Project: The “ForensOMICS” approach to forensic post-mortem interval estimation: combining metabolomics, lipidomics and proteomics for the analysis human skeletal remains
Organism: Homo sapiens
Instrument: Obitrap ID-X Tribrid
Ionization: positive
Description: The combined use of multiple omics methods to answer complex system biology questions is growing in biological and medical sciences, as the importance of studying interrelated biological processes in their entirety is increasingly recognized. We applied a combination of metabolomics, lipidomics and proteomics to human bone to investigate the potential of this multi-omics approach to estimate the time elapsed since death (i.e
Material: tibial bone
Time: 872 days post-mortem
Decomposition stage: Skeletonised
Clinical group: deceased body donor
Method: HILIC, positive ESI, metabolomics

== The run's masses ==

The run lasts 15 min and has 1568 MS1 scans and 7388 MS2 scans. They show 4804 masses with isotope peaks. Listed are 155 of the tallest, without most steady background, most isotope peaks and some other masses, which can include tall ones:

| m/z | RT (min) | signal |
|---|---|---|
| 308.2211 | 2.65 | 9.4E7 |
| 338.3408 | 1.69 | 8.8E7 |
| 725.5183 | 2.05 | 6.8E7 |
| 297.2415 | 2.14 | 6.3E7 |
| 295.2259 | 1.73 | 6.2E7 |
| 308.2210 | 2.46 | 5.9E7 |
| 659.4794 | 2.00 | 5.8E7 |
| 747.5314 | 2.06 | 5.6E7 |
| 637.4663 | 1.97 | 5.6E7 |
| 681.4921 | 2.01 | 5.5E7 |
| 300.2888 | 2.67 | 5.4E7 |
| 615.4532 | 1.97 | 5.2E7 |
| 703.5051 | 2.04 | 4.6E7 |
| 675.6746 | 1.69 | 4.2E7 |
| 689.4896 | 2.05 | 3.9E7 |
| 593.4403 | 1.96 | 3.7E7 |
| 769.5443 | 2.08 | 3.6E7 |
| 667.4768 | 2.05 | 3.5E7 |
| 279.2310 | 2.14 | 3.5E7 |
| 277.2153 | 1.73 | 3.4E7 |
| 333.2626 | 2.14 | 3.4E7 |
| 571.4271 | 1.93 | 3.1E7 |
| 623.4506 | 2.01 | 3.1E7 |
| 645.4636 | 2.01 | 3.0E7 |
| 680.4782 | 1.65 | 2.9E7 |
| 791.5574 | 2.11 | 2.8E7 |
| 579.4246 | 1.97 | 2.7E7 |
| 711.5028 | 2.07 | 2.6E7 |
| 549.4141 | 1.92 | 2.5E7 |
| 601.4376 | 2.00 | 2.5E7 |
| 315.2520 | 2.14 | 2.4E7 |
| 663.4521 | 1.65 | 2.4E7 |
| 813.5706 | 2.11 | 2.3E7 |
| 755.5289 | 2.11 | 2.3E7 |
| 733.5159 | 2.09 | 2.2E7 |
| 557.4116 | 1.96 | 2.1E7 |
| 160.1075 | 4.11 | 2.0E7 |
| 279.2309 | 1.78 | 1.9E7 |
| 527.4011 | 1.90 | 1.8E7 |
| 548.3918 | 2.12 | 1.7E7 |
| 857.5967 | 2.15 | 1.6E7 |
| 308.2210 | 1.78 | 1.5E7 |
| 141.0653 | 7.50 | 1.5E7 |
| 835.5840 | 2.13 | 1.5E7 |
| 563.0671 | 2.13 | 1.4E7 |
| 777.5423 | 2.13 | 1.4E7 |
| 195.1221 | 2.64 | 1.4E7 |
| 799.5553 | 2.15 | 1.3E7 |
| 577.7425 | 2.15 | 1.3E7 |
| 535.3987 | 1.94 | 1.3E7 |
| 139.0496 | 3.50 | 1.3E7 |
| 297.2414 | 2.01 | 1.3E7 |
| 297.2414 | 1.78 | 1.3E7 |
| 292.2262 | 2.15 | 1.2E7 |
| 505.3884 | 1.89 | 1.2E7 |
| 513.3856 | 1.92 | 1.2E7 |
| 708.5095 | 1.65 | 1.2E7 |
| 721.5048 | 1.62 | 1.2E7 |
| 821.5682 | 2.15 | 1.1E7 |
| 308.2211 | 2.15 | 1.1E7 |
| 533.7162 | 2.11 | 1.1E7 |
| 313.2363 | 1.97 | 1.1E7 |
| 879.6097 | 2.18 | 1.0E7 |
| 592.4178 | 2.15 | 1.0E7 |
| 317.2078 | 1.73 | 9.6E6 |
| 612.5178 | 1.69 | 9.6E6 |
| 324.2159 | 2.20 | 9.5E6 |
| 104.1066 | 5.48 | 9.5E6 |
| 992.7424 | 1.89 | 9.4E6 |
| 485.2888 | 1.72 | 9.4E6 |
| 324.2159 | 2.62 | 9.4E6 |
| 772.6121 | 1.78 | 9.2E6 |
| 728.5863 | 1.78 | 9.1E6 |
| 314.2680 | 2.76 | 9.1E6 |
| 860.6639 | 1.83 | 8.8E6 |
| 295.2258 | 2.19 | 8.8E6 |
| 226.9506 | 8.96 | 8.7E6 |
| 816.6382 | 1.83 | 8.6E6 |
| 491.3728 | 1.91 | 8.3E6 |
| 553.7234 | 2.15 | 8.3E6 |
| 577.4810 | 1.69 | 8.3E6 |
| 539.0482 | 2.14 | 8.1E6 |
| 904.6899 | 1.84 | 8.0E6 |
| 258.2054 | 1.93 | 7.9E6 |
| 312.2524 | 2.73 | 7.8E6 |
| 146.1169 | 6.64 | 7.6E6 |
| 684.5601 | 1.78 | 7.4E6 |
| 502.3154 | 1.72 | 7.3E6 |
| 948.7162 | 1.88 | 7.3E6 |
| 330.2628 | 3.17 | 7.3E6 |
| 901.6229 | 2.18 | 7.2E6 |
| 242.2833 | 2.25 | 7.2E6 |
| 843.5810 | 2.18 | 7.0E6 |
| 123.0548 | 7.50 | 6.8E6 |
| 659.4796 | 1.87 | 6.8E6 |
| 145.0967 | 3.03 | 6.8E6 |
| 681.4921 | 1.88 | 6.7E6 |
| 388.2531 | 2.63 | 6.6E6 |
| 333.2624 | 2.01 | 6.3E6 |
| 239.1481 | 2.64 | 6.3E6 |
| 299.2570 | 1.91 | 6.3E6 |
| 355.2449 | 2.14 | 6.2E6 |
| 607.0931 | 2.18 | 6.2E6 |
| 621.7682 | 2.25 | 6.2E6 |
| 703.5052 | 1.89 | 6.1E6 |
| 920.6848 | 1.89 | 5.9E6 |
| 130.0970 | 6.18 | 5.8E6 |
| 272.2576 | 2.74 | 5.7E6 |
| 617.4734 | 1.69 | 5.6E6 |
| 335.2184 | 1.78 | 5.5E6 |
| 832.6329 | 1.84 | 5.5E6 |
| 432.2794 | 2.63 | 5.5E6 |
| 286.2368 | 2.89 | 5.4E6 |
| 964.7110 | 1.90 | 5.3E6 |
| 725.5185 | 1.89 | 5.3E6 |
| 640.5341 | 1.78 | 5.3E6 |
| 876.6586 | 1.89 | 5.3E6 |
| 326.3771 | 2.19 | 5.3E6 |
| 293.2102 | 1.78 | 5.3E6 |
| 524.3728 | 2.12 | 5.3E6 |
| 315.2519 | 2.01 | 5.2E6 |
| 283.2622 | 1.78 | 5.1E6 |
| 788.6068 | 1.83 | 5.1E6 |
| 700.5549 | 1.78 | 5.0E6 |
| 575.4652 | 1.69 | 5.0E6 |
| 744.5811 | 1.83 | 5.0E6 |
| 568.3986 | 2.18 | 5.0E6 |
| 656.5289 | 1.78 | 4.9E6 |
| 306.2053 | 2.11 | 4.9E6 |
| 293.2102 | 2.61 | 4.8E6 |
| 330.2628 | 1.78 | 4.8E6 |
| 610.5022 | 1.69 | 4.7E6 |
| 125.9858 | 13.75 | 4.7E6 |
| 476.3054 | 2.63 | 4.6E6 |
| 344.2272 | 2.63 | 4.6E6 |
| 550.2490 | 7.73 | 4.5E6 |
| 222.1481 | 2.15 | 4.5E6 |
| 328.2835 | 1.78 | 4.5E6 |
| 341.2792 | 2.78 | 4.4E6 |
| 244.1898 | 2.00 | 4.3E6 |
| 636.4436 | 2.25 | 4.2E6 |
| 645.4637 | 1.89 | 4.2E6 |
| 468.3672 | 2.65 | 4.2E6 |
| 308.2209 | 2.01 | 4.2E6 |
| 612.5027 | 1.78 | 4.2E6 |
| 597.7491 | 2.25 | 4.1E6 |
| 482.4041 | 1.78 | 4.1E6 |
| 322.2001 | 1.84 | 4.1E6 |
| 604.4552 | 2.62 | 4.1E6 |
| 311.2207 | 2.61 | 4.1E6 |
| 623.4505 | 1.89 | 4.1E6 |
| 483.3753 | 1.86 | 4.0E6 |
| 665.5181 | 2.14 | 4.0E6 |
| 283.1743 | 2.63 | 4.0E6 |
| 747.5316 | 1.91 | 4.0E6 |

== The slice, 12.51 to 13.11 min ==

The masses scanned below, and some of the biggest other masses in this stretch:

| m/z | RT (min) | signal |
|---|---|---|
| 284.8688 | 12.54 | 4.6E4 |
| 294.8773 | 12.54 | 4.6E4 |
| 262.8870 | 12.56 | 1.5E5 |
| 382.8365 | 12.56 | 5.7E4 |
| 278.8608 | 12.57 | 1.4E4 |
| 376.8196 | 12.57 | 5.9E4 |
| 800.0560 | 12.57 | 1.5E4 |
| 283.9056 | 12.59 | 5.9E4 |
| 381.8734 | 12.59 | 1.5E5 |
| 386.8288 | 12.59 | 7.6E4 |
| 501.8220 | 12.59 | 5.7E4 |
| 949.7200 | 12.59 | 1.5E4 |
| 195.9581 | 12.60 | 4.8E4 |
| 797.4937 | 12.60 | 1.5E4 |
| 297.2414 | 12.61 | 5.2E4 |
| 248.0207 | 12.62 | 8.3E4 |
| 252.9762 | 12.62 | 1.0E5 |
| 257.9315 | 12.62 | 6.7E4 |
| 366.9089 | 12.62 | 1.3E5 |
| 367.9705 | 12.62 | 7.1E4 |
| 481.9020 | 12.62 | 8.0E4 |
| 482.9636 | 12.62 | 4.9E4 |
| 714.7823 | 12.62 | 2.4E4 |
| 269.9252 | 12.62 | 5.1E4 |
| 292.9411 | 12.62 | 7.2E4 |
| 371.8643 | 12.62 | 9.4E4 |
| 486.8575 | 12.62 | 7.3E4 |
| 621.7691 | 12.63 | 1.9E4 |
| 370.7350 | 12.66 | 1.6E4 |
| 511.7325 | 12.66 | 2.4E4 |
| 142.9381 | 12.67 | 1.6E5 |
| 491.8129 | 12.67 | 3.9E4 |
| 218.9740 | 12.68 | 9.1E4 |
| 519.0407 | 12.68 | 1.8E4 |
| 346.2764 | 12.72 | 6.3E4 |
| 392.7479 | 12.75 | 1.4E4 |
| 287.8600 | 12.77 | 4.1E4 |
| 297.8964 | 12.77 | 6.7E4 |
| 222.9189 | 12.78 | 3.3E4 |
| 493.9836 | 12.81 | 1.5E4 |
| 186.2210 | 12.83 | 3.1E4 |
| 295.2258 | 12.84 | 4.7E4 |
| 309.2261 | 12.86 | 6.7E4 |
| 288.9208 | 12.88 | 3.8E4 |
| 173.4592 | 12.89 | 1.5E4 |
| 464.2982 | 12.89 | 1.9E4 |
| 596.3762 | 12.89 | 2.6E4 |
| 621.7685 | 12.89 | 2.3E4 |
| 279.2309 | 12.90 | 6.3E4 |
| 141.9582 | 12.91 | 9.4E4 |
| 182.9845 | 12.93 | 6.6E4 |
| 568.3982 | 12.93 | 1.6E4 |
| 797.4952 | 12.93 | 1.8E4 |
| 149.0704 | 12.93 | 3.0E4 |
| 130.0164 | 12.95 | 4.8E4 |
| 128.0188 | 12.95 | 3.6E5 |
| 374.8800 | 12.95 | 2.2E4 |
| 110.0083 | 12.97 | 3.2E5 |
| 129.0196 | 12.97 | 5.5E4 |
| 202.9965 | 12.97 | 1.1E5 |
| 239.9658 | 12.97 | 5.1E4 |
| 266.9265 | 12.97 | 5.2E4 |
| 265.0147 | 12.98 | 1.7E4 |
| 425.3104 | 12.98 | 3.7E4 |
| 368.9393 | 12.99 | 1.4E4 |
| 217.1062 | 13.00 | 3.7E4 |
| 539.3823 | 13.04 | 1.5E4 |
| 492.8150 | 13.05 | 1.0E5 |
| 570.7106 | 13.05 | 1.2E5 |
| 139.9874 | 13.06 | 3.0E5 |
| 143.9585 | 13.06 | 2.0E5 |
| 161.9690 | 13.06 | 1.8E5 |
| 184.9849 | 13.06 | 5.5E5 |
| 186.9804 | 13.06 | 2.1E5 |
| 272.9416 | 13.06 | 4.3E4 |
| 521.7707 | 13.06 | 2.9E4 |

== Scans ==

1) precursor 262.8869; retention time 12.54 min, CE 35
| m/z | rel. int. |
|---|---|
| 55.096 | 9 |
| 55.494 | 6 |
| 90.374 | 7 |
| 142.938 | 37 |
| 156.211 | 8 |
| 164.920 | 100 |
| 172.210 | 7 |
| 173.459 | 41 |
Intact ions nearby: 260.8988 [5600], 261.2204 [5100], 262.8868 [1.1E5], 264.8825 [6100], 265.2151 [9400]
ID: Likely inorganic or metal-containing ion. This scan alone may not settle the call.

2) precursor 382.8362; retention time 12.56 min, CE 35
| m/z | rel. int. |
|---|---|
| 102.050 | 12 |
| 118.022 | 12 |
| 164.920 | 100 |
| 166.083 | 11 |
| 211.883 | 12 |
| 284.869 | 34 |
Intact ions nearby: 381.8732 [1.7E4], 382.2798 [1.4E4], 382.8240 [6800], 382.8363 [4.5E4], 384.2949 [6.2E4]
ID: Likely inorganic or metal-containing ion. This scan alone may not settle the call.

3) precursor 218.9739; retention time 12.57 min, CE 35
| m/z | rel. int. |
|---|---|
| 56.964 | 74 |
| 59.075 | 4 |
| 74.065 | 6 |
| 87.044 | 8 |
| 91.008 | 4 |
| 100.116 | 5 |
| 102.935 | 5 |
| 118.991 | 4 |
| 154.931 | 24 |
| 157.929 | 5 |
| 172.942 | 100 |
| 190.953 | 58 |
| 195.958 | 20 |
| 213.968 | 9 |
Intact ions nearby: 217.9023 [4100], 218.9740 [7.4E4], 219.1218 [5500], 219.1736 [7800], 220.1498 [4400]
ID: Likely inorganic or metal-containing ion.

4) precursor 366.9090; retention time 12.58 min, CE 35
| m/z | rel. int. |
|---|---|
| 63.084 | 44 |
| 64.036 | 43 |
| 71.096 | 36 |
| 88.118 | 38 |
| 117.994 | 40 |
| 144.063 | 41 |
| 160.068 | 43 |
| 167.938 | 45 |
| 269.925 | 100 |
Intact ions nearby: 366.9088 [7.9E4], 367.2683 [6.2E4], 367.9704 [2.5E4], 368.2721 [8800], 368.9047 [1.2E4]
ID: Likely inorganic or metal-containing ion. This scan alone may not settle the call.

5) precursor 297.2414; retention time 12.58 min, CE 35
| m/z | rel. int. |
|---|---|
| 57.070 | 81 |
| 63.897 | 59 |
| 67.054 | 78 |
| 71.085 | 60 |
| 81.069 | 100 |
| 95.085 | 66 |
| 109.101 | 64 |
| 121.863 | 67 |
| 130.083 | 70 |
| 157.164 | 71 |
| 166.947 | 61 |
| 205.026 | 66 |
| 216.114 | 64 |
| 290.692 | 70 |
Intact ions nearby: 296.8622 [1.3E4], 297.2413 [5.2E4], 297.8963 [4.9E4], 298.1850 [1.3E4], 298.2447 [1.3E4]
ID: Ion C18H33O3+, likely [M+H]+ of C18H32O3; structure open. Some main peaks are unassigned, so the spectrum may be mixed.

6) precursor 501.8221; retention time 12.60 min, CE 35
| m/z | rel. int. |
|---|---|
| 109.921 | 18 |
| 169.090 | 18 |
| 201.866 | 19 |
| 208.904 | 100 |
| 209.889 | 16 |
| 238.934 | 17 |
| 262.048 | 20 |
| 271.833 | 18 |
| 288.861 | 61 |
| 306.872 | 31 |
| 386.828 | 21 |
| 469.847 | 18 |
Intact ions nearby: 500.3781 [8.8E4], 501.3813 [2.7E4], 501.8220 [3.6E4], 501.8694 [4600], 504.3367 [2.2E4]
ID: Likely inorganic or metal-containing ion.

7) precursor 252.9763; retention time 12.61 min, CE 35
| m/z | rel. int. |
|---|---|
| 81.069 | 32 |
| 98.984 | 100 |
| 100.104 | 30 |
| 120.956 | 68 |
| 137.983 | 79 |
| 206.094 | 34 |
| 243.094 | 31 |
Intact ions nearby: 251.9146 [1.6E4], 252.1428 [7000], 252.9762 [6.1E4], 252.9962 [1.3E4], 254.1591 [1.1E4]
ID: Likely inorganic or metal-containing ion. This scan alone may not settle the call.

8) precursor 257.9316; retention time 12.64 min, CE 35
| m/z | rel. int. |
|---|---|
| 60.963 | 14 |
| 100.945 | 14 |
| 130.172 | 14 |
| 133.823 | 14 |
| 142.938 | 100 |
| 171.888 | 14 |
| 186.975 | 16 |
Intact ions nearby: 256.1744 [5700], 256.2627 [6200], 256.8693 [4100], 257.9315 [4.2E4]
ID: Likely inorganic or metal-containing ion.

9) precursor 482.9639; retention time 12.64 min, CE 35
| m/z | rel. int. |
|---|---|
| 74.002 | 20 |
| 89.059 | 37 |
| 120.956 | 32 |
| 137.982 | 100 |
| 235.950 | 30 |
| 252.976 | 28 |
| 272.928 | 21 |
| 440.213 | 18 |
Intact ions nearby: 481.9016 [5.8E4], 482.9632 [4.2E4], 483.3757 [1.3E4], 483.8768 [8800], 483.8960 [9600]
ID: Likely inorganic or metal-containing ion.

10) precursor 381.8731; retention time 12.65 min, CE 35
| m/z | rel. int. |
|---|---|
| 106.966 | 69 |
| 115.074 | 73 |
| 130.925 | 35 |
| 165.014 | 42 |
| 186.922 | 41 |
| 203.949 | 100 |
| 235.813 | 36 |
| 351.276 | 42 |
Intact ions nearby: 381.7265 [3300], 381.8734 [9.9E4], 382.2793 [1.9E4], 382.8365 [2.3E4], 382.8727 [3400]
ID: Likely inorganic or metal-containing ion. This scan alone may not settle the call.

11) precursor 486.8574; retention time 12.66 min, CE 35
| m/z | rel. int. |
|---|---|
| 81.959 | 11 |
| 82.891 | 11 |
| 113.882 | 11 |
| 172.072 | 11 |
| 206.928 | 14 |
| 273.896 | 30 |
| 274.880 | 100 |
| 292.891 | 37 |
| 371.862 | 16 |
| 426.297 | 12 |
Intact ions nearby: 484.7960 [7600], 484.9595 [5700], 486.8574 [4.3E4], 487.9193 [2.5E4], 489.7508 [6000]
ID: Likely inorganic or metal-containing ion.

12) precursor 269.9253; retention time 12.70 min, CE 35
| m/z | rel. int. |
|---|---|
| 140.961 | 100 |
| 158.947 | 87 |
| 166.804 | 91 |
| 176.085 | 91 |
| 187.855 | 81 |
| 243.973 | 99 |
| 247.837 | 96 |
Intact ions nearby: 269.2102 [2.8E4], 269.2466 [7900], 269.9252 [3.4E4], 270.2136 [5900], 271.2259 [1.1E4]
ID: Likely inorganic or metal-containing ion.

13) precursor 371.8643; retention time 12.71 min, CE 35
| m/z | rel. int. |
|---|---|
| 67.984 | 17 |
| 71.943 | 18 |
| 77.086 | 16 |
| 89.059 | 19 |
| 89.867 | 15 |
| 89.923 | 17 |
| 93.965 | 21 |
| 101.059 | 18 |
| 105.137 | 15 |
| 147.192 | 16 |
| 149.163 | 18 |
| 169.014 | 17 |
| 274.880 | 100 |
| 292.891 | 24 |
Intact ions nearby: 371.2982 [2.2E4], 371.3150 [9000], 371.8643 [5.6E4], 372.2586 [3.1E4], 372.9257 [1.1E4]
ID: Likely inorganic or metal-containing ion. The spectrum may be mixed.

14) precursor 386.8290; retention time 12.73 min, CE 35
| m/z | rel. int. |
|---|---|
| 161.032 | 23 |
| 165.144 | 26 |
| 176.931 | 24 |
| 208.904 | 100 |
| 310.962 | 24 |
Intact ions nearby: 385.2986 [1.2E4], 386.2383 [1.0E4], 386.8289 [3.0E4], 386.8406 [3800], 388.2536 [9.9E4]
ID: Likely inorganic or metal-containing ion.

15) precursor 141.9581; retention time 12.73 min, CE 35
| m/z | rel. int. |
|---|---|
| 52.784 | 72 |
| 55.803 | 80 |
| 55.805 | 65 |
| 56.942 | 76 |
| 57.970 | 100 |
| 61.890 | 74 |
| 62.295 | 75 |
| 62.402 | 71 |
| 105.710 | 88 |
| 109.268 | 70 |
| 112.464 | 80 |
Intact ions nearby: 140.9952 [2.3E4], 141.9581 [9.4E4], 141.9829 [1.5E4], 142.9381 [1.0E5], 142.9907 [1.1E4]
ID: Likely inorganic or metal-containing ion. This scan alone may not settle the call.

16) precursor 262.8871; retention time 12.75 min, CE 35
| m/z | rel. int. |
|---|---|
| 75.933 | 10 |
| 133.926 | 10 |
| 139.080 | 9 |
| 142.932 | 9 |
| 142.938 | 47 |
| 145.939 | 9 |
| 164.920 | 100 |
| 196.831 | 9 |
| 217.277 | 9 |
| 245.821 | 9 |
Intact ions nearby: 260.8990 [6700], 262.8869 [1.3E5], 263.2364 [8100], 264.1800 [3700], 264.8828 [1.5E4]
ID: Likely inorganic or metal-containing ion. This scan alone may not settle the call.

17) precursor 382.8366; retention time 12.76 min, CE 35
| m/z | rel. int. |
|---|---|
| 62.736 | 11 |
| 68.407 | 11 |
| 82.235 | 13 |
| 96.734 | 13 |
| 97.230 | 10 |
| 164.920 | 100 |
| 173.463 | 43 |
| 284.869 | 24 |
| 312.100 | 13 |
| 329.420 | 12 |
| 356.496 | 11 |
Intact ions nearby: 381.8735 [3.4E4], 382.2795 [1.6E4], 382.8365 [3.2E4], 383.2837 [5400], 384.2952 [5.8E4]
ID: Likely inorganic or metal-containing ion. This scan alone may not settle the call.

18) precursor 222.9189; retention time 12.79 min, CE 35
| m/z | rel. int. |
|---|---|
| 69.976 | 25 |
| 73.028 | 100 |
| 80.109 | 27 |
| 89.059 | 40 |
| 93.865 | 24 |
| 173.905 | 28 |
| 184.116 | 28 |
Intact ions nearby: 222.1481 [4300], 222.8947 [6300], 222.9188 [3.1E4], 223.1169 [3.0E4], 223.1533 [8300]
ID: Unassigned. The spectrum may be mixed.

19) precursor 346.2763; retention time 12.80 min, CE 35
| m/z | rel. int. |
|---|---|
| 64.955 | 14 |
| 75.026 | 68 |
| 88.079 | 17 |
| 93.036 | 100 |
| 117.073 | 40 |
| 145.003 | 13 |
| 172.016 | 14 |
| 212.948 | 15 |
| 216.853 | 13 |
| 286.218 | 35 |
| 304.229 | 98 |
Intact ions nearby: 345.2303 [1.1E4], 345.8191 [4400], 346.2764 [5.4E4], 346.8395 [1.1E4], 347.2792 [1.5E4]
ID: Tentative formulas, best first: C19H40NO2S+, score 0.26. Losses from the precursor: C3H6 to 304.229.

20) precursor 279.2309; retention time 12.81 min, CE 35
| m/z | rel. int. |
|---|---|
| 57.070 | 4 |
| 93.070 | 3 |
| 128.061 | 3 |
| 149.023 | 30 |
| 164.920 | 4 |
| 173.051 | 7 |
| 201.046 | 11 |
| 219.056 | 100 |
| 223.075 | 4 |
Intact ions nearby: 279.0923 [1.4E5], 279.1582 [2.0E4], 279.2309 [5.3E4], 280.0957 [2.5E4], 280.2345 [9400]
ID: Ion formula C18H31O2+; adduct and structure open. This scan alone may not settle the call. Some main peaks are unassigned, so the spectrum may be mixed. The spectrum may be mixed.

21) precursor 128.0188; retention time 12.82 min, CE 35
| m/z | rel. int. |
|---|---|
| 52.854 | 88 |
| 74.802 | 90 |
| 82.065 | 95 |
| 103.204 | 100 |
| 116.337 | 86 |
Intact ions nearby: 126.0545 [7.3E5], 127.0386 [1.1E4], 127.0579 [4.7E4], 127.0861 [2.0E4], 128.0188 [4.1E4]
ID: Probably not a sample metabolite as such: magnesium adduct ion, MgC3H6NO3+. This scan alone may not settle the call.

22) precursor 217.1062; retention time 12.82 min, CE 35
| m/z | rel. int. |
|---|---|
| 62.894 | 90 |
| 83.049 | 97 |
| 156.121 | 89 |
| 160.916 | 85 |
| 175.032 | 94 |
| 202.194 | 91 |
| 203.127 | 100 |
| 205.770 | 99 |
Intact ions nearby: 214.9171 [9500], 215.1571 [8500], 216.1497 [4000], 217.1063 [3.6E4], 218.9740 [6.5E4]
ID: Best ion formula, uncertain: C10H17O5+. This scan alone may not settle the call. Some main peaks are unassigned, so the spectrum may be mixed.

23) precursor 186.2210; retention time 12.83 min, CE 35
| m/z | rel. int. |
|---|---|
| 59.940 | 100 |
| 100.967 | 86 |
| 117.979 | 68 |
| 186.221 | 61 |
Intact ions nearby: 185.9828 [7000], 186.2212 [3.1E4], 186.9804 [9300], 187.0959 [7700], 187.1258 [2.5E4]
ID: Ion formula C12H28N+; adduct and structure open. Some main peaks are unassigned, so the spectrum may be mixed.

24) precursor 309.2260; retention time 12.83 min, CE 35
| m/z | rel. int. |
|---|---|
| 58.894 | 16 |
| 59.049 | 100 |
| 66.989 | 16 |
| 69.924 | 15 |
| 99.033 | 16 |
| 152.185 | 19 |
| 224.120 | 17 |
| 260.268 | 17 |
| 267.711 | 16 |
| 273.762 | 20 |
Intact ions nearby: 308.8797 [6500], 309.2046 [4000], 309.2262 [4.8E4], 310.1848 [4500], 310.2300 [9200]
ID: Ion formula C15H33O6+; adduct and structure open. This scan alone may not settle the call. Some main peaks are unassigned, so the spectrum may be mixed.

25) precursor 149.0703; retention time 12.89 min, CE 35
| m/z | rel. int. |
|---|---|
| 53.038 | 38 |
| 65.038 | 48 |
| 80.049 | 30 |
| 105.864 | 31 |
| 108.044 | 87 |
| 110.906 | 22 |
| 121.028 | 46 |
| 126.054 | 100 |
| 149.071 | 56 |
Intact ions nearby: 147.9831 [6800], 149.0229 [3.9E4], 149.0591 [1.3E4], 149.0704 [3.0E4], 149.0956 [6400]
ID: Ion formula C8H9N2O+; adduct and structure open. The spectrum may be mixed.
Peak formulas, by exact mass: 53.038 C4H5+ (loss of C4H4N2O); 65.038 C5H5+ (loss of C3H4N2O); 80.049 C5H6N+ (loss of C3H3NO); 108.044 C6H6NO+ (loss of C2H3N); 149.071 precursor

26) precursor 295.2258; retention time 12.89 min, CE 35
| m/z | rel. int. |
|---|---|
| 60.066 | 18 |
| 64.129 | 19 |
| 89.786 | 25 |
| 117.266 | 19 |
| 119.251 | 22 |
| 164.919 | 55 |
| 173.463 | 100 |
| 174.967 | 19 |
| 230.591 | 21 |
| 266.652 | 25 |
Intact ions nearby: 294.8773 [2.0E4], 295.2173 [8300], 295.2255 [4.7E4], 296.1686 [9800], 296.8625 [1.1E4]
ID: Ion formula C18H31O3+; adduct and structure open. This scan alone may not settle the call. Some main peaks are unassigned, so the spectrum may be mixed.

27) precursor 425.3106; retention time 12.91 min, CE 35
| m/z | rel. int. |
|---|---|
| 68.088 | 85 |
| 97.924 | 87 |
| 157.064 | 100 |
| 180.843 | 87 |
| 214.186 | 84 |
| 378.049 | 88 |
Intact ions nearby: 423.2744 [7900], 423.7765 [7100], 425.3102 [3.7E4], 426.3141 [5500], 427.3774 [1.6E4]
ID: Best ion formula, uncertain: C21H45O8+. This scan alone may not settle the call. Some main peaks are unassigned, so the spectrum may be mixed.

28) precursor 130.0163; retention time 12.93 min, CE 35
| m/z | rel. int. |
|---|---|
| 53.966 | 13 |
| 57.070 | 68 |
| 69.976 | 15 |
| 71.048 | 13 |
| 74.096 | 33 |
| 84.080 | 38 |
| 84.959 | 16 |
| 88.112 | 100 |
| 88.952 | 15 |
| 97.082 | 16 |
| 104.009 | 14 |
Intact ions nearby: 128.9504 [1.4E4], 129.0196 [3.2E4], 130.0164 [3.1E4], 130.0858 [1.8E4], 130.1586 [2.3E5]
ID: No confident match or formula. The spectrum may be mixed.

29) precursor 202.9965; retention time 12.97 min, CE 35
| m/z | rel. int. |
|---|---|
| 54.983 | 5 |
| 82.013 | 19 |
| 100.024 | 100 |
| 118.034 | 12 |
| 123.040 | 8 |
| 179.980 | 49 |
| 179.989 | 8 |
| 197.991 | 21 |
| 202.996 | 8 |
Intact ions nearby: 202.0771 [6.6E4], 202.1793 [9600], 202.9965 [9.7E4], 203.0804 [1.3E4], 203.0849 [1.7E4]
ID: Probably not a sample metabolite as such: magnesium adduct ion, MgC4H7N2O4S+.

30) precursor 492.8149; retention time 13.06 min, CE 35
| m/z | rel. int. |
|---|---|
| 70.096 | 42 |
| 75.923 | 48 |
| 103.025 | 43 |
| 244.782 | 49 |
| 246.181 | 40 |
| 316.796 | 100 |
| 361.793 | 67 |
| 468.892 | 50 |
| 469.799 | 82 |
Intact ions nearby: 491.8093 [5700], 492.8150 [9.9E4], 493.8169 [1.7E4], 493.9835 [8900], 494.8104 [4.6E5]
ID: Likely inorganic or metal-containing ion.

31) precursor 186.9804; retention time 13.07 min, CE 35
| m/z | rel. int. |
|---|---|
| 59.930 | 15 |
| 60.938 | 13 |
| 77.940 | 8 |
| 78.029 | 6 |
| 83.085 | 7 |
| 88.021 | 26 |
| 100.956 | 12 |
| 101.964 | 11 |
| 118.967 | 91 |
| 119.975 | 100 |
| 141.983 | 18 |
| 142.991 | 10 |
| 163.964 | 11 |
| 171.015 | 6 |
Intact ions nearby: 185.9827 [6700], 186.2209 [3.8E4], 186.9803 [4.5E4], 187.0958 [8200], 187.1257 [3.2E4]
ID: Likely inorganic or metal-containing ion.

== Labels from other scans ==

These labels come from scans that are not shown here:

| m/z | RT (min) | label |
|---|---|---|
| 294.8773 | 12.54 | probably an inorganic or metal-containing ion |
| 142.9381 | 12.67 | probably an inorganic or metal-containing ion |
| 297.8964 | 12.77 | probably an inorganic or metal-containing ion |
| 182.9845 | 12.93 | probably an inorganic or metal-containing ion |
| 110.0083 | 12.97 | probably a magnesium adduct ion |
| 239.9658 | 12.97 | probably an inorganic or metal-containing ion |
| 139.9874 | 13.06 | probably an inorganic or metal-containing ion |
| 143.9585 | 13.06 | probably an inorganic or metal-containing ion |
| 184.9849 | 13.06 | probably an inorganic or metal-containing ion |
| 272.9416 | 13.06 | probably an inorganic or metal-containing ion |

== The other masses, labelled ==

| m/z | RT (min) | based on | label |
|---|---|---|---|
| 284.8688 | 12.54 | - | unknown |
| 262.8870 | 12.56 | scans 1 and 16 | probably an inorganic or metal-containing ion |
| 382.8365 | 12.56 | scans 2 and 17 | probably an inorganic or metal-containing ion |
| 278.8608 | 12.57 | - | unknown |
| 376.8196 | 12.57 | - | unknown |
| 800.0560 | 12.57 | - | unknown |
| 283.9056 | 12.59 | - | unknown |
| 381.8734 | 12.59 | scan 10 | probably an inorganic or metal-containing ion |
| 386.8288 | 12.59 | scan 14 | probably an inorganic or metal-containing ion |
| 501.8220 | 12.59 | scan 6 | probably an inorganic or metal-containing ion |
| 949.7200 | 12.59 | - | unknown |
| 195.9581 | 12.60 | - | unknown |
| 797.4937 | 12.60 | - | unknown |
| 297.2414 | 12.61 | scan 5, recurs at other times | probably C18H32O3 [M+H]+ (the spectrum may be mixed) (perhaps background, or a peak's tail) |
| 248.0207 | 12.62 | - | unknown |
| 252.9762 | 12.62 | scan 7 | probably an inorganic or metal-containing ion |
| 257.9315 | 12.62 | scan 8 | probably an inorganic or metal-containing ion |
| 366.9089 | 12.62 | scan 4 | probably an inorganic or metal-containing ion |
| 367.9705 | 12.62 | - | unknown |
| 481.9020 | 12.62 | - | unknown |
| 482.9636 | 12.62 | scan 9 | probably an inorganic or metal-containing ion |
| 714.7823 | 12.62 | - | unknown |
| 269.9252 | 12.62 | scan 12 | probably an inorganic or metal-containing ion |
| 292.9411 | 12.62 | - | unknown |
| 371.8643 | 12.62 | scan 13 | probably an inorganic or metal-containing ion |
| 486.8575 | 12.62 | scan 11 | probably an inorganic or metal-containing ion |
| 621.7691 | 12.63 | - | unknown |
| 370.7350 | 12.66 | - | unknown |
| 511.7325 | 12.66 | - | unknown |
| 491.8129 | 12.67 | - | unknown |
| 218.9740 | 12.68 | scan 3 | probably an inorganic or metal-containing ion |
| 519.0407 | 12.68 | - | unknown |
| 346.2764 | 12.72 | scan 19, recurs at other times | unknown (perhaps background, or a peak's tail) |
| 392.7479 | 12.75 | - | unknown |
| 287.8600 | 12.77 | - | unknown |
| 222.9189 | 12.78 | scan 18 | unknown |
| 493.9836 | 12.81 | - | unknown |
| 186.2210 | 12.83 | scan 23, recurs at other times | probably C12H28N+ (the spectrum may be mixed) (perhaps background, or a peak's tail) |
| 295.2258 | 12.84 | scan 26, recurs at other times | probably C18H31O3+ (the spectrum may be mixed) (perhaps background, or a peak's tail) |
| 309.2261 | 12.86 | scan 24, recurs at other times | probably C15H33O6+ (the spectrum may be mixed) (perhaps background, or a peak's tail) |
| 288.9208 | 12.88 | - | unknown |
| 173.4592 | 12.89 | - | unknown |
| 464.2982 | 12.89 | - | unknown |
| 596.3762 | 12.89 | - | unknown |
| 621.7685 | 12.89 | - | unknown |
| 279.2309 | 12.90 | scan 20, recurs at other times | probably C18H31O2+ (the spectrum may be mixed) (perhaps background, or a peak's tail) |
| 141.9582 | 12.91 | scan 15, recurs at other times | probably an inorganic or metal-containing ion (perhaps background, or a peak's tail) |
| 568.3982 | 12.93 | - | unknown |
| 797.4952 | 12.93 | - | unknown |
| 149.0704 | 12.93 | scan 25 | C8H9N2O+ (the spectrum may be mixed) |
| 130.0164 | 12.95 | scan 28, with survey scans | probably an isotope peak of 128.0188 |
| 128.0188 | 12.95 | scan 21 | probably a magnesium adduct ion |
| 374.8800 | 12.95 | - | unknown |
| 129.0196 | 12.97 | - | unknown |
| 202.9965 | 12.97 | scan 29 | probably a magnesium adduct ion |
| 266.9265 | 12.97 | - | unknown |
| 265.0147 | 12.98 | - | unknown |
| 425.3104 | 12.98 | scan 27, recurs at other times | tentatively C21H45O8+ (the spectrum may be mixed) (perhaps background, or a peak's tail) |
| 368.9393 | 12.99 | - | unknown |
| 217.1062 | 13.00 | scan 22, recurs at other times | tentatively C10H17O5+ (the spectrum may be mixed) (perhaps background, or a peak's tail) |
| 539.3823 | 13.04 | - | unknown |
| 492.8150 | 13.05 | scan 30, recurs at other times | probably an inorganic or metal-containing ion (perhaps background, or a peak's tail) |
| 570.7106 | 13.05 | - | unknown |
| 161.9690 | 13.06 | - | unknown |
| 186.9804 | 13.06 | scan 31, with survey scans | probably an isotope peak of 184.9849 |
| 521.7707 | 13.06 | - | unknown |